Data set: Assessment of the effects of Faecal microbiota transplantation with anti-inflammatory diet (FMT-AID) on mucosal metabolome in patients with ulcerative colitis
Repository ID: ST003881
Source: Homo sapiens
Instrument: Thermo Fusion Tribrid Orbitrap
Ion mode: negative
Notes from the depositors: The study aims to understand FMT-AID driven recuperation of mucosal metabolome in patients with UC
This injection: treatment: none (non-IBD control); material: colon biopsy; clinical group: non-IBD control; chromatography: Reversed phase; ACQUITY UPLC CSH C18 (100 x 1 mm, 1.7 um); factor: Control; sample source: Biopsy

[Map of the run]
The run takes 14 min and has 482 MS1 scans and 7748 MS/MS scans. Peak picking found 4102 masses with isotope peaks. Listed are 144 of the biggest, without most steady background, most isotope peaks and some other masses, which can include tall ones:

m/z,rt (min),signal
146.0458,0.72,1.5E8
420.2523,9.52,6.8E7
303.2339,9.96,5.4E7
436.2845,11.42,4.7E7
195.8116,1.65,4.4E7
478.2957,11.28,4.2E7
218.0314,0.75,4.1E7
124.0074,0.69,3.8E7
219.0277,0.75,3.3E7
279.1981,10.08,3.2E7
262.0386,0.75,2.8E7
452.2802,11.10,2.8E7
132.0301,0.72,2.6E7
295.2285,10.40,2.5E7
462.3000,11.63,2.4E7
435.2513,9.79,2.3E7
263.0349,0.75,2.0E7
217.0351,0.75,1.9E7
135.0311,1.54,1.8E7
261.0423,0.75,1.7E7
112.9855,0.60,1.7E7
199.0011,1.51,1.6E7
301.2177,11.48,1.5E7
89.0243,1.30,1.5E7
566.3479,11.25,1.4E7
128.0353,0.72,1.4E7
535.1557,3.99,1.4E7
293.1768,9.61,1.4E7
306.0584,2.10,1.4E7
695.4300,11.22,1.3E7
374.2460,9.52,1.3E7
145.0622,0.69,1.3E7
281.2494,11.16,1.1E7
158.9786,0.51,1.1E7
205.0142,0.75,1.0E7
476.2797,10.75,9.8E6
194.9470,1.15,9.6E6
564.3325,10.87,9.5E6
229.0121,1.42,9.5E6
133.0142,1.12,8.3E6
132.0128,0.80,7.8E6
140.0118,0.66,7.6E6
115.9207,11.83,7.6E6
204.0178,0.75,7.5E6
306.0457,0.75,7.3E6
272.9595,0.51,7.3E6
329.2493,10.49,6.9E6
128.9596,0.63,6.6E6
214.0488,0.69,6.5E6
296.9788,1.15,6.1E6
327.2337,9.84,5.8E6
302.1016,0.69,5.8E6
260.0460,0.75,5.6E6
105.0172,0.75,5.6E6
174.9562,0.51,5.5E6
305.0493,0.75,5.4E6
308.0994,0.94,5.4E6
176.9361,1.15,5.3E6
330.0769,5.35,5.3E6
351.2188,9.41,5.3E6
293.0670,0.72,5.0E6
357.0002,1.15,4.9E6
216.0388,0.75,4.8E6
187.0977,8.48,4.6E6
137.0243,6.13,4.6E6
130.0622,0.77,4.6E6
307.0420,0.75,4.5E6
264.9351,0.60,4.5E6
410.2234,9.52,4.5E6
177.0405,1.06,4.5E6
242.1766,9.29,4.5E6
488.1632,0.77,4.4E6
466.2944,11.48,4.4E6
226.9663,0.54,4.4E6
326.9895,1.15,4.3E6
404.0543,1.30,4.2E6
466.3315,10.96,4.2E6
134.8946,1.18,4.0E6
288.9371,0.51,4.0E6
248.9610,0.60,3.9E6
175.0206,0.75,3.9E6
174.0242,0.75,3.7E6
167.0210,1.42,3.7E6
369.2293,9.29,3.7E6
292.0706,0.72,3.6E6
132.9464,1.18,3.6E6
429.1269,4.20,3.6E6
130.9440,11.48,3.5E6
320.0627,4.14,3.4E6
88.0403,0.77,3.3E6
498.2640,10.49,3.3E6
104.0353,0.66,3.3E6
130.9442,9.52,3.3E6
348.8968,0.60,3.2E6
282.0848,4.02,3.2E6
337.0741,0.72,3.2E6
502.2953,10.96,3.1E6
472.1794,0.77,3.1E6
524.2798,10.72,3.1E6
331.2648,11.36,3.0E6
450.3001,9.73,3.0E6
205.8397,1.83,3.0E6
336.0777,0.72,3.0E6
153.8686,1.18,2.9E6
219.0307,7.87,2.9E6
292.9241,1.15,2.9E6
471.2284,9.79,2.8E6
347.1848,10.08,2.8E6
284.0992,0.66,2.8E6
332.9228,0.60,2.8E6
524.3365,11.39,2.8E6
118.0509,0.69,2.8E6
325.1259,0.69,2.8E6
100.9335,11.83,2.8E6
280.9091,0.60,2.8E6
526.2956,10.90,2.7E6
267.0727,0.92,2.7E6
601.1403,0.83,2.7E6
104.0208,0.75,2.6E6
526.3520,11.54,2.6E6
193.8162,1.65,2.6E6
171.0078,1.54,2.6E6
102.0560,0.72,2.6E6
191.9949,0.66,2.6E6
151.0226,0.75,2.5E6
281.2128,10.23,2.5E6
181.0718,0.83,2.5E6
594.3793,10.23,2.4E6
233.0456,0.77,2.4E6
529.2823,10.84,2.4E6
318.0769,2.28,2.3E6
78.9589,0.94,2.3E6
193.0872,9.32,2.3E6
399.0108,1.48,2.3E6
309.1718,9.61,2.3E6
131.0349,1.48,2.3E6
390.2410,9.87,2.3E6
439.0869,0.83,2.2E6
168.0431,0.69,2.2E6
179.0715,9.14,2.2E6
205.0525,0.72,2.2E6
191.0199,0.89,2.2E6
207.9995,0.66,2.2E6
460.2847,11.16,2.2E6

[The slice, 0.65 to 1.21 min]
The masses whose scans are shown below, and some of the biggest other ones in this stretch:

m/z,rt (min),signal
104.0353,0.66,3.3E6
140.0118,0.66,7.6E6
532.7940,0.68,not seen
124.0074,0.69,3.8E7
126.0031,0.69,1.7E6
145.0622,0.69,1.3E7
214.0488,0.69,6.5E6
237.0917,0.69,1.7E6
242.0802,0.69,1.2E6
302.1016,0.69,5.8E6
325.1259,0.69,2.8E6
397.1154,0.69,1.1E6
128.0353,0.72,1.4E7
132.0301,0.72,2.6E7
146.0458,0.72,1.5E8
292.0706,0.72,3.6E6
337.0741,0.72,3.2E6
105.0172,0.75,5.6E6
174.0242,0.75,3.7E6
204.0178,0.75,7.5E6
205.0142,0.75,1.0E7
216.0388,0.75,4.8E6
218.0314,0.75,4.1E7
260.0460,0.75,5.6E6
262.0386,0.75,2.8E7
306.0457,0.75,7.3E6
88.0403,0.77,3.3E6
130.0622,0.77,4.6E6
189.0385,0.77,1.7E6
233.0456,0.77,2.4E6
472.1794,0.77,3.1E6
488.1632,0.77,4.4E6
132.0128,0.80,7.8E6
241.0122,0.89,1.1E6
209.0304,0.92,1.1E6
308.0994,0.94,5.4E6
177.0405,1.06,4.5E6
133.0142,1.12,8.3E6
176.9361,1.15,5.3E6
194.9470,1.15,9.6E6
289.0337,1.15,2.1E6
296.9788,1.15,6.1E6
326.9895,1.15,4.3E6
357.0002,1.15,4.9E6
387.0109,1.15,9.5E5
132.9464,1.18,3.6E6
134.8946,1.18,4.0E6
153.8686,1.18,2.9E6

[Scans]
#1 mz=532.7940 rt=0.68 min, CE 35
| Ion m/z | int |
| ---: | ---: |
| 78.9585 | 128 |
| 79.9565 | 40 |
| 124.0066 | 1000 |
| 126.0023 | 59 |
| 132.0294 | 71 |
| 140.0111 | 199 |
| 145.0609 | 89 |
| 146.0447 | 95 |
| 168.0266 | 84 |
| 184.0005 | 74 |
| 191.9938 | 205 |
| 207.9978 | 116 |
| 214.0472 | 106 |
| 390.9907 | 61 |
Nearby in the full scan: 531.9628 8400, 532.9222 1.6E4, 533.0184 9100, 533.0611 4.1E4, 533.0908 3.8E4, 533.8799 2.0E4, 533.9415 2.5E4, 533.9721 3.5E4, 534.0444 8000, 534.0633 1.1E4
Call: Reads as inorganic or metal-containing ion. This scan alone may not settle the call. Confidence 0.72.

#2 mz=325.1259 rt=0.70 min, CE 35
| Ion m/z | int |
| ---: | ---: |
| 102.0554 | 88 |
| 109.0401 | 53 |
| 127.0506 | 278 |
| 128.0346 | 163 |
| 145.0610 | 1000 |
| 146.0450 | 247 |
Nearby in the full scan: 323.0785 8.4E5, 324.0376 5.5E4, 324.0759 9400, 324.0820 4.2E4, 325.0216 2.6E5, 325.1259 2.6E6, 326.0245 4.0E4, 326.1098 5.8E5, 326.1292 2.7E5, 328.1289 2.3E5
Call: Formula only (level 4): ion C11H21N2O9-; adduct uncertain.
Fragment ions: 102.0554 = C4H8NO2-; 109.0401 = C5H5N2O-; 127.0506 = C5H7N2O2-; 128.0346 = C5H6NO3-; 145.0610 = C5H9N2O3-; 146.0450 = C5H8NO4-

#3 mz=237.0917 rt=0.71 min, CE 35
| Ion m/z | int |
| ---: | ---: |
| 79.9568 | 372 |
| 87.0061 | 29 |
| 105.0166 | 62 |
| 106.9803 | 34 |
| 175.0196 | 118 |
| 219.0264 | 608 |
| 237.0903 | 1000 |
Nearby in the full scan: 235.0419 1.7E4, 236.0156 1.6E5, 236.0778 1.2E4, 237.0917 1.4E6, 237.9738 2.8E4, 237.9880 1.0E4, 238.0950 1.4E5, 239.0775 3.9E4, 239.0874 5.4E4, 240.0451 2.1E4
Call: Composition C8H17N2O4S-; not identified further.

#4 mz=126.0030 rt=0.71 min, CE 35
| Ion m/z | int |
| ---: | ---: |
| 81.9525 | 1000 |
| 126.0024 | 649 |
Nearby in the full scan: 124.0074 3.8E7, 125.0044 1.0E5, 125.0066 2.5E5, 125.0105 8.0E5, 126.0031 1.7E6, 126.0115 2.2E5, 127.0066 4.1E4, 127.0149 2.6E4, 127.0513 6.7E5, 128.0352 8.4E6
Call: Reads as inorganic or metal-containing ion. Confidence 0.80.

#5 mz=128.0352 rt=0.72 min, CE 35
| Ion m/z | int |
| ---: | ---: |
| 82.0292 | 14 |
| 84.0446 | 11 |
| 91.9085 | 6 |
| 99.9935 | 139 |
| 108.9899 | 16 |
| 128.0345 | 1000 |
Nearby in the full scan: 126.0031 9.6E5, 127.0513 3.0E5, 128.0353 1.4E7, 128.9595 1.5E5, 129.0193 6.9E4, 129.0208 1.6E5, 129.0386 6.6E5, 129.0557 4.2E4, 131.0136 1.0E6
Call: Tentative composition C5H6NO3-.

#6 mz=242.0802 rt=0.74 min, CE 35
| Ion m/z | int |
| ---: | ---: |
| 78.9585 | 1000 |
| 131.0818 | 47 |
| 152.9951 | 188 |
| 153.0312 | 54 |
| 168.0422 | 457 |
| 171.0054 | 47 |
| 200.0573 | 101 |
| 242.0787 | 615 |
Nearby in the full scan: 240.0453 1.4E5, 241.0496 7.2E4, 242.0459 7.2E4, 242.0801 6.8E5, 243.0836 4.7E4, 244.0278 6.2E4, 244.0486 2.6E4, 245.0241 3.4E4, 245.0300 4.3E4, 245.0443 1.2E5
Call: Composition C7H17NO6P-; not identified further. Confidence 1.00.
Fragment ions: 78.9585 = O3P-; 152.9951 = C3H6O5P-; 153.0312 = C4H10O4P-; 168.0422 = C4H11NO4P-; 171.0054 = C3H8O6P-; 242.0787 = C7H17NO6P- precursor

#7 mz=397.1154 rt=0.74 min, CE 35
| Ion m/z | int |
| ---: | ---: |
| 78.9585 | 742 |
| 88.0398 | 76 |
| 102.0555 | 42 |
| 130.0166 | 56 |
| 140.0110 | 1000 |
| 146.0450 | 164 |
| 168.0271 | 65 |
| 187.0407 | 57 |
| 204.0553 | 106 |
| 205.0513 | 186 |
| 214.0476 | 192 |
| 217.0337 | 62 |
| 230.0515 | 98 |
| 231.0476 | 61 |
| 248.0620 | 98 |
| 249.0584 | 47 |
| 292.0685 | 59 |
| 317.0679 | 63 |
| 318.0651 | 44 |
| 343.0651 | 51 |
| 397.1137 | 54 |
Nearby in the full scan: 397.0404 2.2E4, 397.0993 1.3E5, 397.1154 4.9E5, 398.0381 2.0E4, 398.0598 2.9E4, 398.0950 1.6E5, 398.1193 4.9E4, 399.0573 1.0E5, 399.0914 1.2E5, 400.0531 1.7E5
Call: No formula scored well. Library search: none.

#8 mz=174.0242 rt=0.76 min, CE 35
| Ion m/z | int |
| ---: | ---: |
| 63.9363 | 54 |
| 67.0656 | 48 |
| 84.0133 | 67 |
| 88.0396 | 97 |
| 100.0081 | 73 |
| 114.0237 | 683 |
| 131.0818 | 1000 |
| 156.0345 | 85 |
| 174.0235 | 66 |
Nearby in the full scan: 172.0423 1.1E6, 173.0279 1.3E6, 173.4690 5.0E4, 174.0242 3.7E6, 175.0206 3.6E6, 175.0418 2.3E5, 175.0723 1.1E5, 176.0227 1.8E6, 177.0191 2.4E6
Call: No formula scored well. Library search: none.

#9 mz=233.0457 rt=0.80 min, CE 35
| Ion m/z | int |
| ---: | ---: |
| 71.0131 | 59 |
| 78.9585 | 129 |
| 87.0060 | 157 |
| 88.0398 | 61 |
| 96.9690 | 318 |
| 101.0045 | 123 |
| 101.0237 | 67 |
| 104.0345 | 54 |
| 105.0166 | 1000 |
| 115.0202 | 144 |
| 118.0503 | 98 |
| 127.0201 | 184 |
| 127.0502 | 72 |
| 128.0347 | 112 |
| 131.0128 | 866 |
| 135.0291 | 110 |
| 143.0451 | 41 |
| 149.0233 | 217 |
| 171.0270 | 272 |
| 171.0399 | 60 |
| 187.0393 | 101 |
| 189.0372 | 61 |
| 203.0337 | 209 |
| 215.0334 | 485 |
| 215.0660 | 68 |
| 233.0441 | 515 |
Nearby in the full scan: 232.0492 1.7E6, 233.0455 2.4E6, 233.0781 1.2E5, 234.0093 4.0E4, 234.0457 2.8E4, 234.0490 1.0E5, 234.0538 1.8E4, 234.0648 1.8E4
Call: Mass differences fit H2O to 215.0334, CH2O to 203.0337, CH2O2 to 187.0393. No formula scored well. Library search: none.

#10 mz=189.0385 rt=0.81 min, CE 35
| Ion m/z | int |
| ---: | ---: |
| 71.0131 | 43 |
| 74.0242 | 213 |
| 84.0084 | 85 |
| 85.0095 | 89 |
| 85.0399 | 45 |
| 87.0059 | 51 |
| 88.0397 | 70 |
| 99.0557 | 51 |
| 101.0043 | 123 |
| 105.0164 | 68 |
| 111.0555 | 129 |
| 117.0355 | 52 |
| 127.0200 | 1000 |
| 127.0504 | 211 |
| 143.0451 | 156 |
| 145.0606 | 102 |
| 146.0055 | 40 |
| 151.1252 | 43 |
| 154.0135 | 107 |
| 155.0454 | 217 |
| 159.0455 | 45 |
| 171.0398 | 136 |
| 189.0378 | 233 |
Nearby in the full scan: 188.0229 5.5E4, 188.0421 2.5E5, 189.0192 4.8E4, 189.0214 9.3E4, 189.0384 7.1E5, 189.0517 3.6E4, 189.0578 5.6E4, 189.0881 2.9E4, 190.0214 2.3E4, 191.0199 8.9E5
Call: No formula scored well. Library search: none.

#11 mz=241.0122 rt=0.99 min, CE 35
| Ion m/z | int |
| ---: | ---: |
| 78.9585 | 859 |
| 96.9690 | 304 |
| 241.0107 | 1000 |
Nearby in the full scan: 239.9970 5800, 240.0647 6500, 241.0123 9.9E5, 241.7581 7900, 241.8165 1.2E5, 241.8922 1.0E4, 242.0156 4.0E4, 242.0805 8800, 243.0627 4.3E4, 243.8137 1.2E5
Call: Ion C6H10O8P-, likely [M-H]- of C6H11O8P; structure open. Confidence 0.99.
Candidates for C6H11O8P [M-H]-, with the chance of each: O=P1(O)OC2OC(C(O)CO)C(O)C2O1 0.16; Inositol cyclic phosphate, O=P1(O)OC2C(O)C(O)C(O)C(O)C2O1 0.10; O=P1(O)OC2OC(CO)C(O)C(O)C2O1 0.06; other 0.68
Fragment ions: 78.9585 = O3P-; 96.9690 = H2O4P-; 241.0107 = C6H10O8P- precursor

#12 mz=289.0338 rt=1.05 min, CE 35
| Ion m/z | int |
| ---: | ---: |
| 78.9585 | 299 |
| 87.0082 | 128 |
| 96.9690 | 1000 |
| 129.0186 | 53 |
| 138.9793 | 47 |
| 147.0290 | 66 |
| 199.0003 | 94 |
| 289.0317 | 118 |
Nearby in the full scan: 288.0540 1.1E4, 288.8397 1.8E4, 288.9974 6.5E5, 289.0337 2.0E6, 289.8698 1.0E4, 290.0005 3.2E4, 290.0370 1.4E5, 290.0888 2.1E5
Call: Composition C7H14O10P-; not identified further. Confidence 1.00. Likely class: Organooxygen compounds.
Fragment ions: 78.9585 = O3P-; 87.0082 = C3H3O3-; 96.9690 = H2O4P-; 129.0186 = C5H5O4-; 138.9793 = C2H4O5P-; 147.0290 = C5H7O5-; 199.0003 = C4H8O7P-; 289.0317 = C7H14O10P- precursor

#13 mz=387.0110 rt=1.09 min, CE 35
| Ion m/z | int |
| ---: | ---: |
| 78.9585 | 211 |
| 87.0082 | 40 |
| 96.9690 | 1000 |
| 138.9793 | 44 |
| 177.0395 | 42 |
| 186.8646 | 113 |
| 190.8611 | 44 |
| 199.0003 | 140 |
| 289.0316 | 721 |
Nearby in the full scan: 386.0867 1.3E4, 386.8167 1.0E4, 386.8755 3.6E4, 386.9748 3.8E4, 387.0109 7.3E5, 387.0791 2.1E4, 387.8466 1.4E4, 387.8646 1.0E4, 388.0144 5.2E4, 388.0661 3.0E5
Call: Composition C7H17O14P2-; not identified further. This ion alone may not settle the call. Confidence 0.96.
Fragment ions: 78.9585 = O3P-; 87.0082 = C3H3O3-; 96.9690 = H2O4P-; 138.9793 = C2H4O5P-; 177.0395 = C6H9O6-; 199.0003 = C4H8O7P-; 289.0316 = C7H14O10P-

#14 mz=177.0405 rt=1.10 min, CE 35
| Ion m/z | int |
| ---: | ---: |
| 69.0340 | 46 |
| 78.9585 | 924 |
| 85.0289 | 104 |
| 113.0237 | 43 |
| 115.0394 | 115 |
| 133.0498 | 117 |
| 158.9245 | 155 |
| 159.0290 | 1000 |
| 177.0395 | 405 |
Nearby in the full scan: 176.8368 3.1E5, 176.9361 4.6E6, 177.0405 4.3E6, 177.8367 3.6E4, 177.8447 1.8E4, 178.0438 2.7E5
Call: Ion C6H9O6-, likely [M-H]- of C6H10O6; structure open. Confidence 0.92.
Candidates for C6H10O6 [M-H]-, with the chance of each: 2-hydroxy-3-(2-hydroxyethyl)butanedioic acid, O=C(O)C(O)C(CCO)C(=O)O 0.09; O=C(O)CC(CO)C(O)C(=O)O (in silico) 0.06; other 0.85
Fragment ions: 69.0340 = C4H5O-; 85.0289 = C4H5O2-; 113.0237 = C5H5O3-; 115.0394 = C5H7O3-; 133.0498 = C5H9O4-; 159.0290 = C6H7O5-; 177.0395 = C6H9O6- precursor

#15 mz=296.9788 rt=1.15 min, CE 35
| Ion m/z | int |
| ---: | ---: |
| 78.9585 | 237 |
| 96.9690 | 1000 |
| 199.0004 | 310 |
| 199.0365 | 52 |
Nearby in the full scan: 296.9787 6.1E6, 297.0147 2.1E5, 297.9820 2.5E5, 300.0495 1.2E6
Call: Composition C4H11O11P2-; not identified further. Confidence 0.98.
Fragment ions: 78.9585 = O3P-; 96.9690 = H2O4P-; 199.0004 = C4H8O7P-

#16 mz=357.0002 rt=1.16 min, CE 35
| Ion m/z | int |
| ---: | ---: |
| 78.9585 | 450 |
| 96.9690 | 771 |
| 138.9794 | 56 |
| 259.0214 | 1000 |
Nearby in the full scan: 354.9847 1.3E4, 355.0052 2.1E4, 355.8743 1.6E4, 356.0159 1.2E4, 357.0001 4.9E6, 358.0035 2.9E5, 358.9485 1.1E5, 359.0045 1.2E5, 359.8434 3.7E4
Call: Composition C6H15O13P2-; not identified further. Confidence 0.99.
Fragment ions: 78.9585 = O3P-; 96.9690 = H2O4P-; 138.9794 = C2H4O5P-; 259.0214 = C6H12O9P-

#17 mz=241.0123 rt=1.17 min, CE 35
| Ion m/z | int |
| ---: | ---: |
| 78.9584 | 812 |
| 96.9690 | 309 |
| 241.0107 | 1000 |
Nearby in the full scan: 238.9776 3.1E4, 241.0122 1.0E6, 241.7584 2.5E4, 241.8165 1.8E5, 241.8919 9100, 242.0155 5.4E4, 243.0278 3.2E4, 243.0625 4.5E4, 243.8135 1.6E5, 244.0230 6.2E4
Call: Ion C6H10O8P-, likely [M-H]- of C6H11O8P; structure open. Confidence 0.98.
Candidates for C6H11O8P [M-H]-, with the chance of each: Inositol cyclic phosphate, O=P1(O)OC2C(O)C(O)C(O)C(O)C2O1 0.41; O=C1COP(=O)(O)OCC(O)C(O)C1O 0.04; O=P1(O)OC2OC(C(O)CO)C(O)C2O1 0.03; other 0.52
Fragment ions: 78.9584 = O3P-; 96.9690 = H2O4P-; 241.0107 = C6H10O8P- precursor

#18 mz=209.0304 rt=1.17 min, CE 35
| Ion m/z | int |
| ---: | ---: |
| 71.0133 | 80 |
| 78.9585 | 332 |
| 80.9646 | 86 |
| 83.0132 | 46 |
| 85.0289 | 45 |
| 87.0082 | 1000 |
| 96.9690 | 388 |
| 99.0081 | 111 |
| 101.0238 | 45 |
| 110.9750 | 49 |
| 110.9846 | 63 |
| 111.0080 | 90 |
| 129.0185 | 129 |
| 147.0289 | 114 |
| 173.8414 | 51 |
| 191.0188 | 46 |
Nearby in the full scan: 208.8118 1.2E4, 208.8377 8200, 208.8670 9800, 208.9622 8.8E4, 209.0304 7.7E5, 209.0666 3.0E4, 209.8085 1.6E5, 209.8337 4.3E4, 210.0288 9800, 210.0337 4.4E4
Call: Ion C6H9O8-, likely [M-H]- of C6H10O8; structure open. Confidence 0.97.
Candidates for C6H10O8 [M-H]-, with the chance of each: 2-hydroxy-2-(1,2,3-trihydroxypropyl)propanedioic acid, O=C(O)C(O)(C(=O)O)C(O)C(O)CO 0.08; O=C(O)C(=O)C(O)C(O)C(O)C(O)O (in silico) 0.05; other 0.87
Fragment ions: 71.0133 = C3H3O2-; 83.0132 = C4H3O2-; 85.0289 = C4H5O2-; 87.0082 = C3H3O3-; 99.0081 = C4H3O3-; 101.0238 = C4H5O3-; 111.0080 = C5H3O3-; 129.0185 = C5H5O4-; 147.0289 = C5H7O5-; 191.0188 = C6H7O7-

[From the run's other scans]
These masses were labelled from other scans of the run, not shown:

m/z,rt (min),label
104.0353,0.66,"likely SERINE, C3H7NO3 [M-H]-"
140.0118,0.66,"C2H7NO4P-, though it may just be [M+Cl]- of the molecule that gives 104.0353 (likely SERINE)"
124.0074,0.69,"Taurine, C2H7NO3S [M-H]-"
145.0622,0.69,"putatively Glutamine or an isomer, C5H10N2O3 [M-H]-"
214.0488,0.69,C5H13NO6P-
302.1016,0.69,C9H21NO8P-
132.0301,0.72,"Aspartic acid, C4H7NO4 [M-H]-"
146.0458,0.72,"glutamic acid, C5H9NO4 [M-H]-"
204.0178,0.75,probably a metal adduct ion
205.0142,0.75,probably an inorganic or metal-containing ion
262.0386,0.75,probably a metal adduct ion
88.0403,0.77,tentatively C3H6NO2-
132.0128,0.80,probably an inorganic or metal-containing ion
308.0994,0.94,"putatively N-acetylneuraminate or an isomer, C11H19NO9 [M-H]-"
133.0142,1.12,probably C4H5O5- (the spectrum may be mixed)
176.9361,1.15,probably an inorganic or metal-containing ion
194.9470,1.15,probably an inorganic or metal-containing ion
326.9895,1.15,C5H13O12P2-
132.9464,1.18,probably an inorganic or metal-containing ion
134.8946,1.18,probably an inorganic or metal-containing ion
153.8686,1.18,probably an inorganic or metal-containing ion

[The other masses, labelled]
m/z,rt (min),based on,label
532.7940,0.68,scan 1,"probably an inorganic or metal-containing ion (not in the survey scan, so doubtful)"
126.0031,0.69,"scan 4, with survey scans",probably an isotope peak of 124.0074
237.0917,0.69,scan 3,probably C8H17N2O4S-
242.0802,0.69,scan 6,C7H17NO6P-
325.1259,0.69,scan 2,C11H21N2O9-
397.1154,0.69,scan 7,not assigned
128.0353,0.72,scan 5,tentatively C5H6NO3-
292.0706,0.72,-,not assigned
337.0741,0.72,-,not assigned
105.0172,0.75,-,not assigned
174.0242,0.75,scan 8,not assigned
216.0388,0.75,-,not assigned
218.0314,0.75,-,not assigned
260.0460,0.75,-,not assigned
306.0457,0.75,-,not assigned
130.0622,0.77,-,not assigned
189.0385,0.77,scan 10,not assigned
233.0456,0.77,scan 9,not assigned
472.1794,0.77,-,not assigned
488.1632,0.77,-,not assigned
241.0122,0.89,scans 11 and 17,probably C6H11O8P [M-H]-
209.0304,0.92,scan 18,probably C6H10O8 [M-H]-
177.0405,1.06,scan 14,probably C6H10O6 [M-H]-
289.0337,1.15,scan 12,C7H14O10P-
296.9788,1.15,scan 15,C4H11O11P2-
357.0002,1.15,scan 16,C6H15O13P2-
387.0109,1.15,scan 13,probably C7H17O14P2-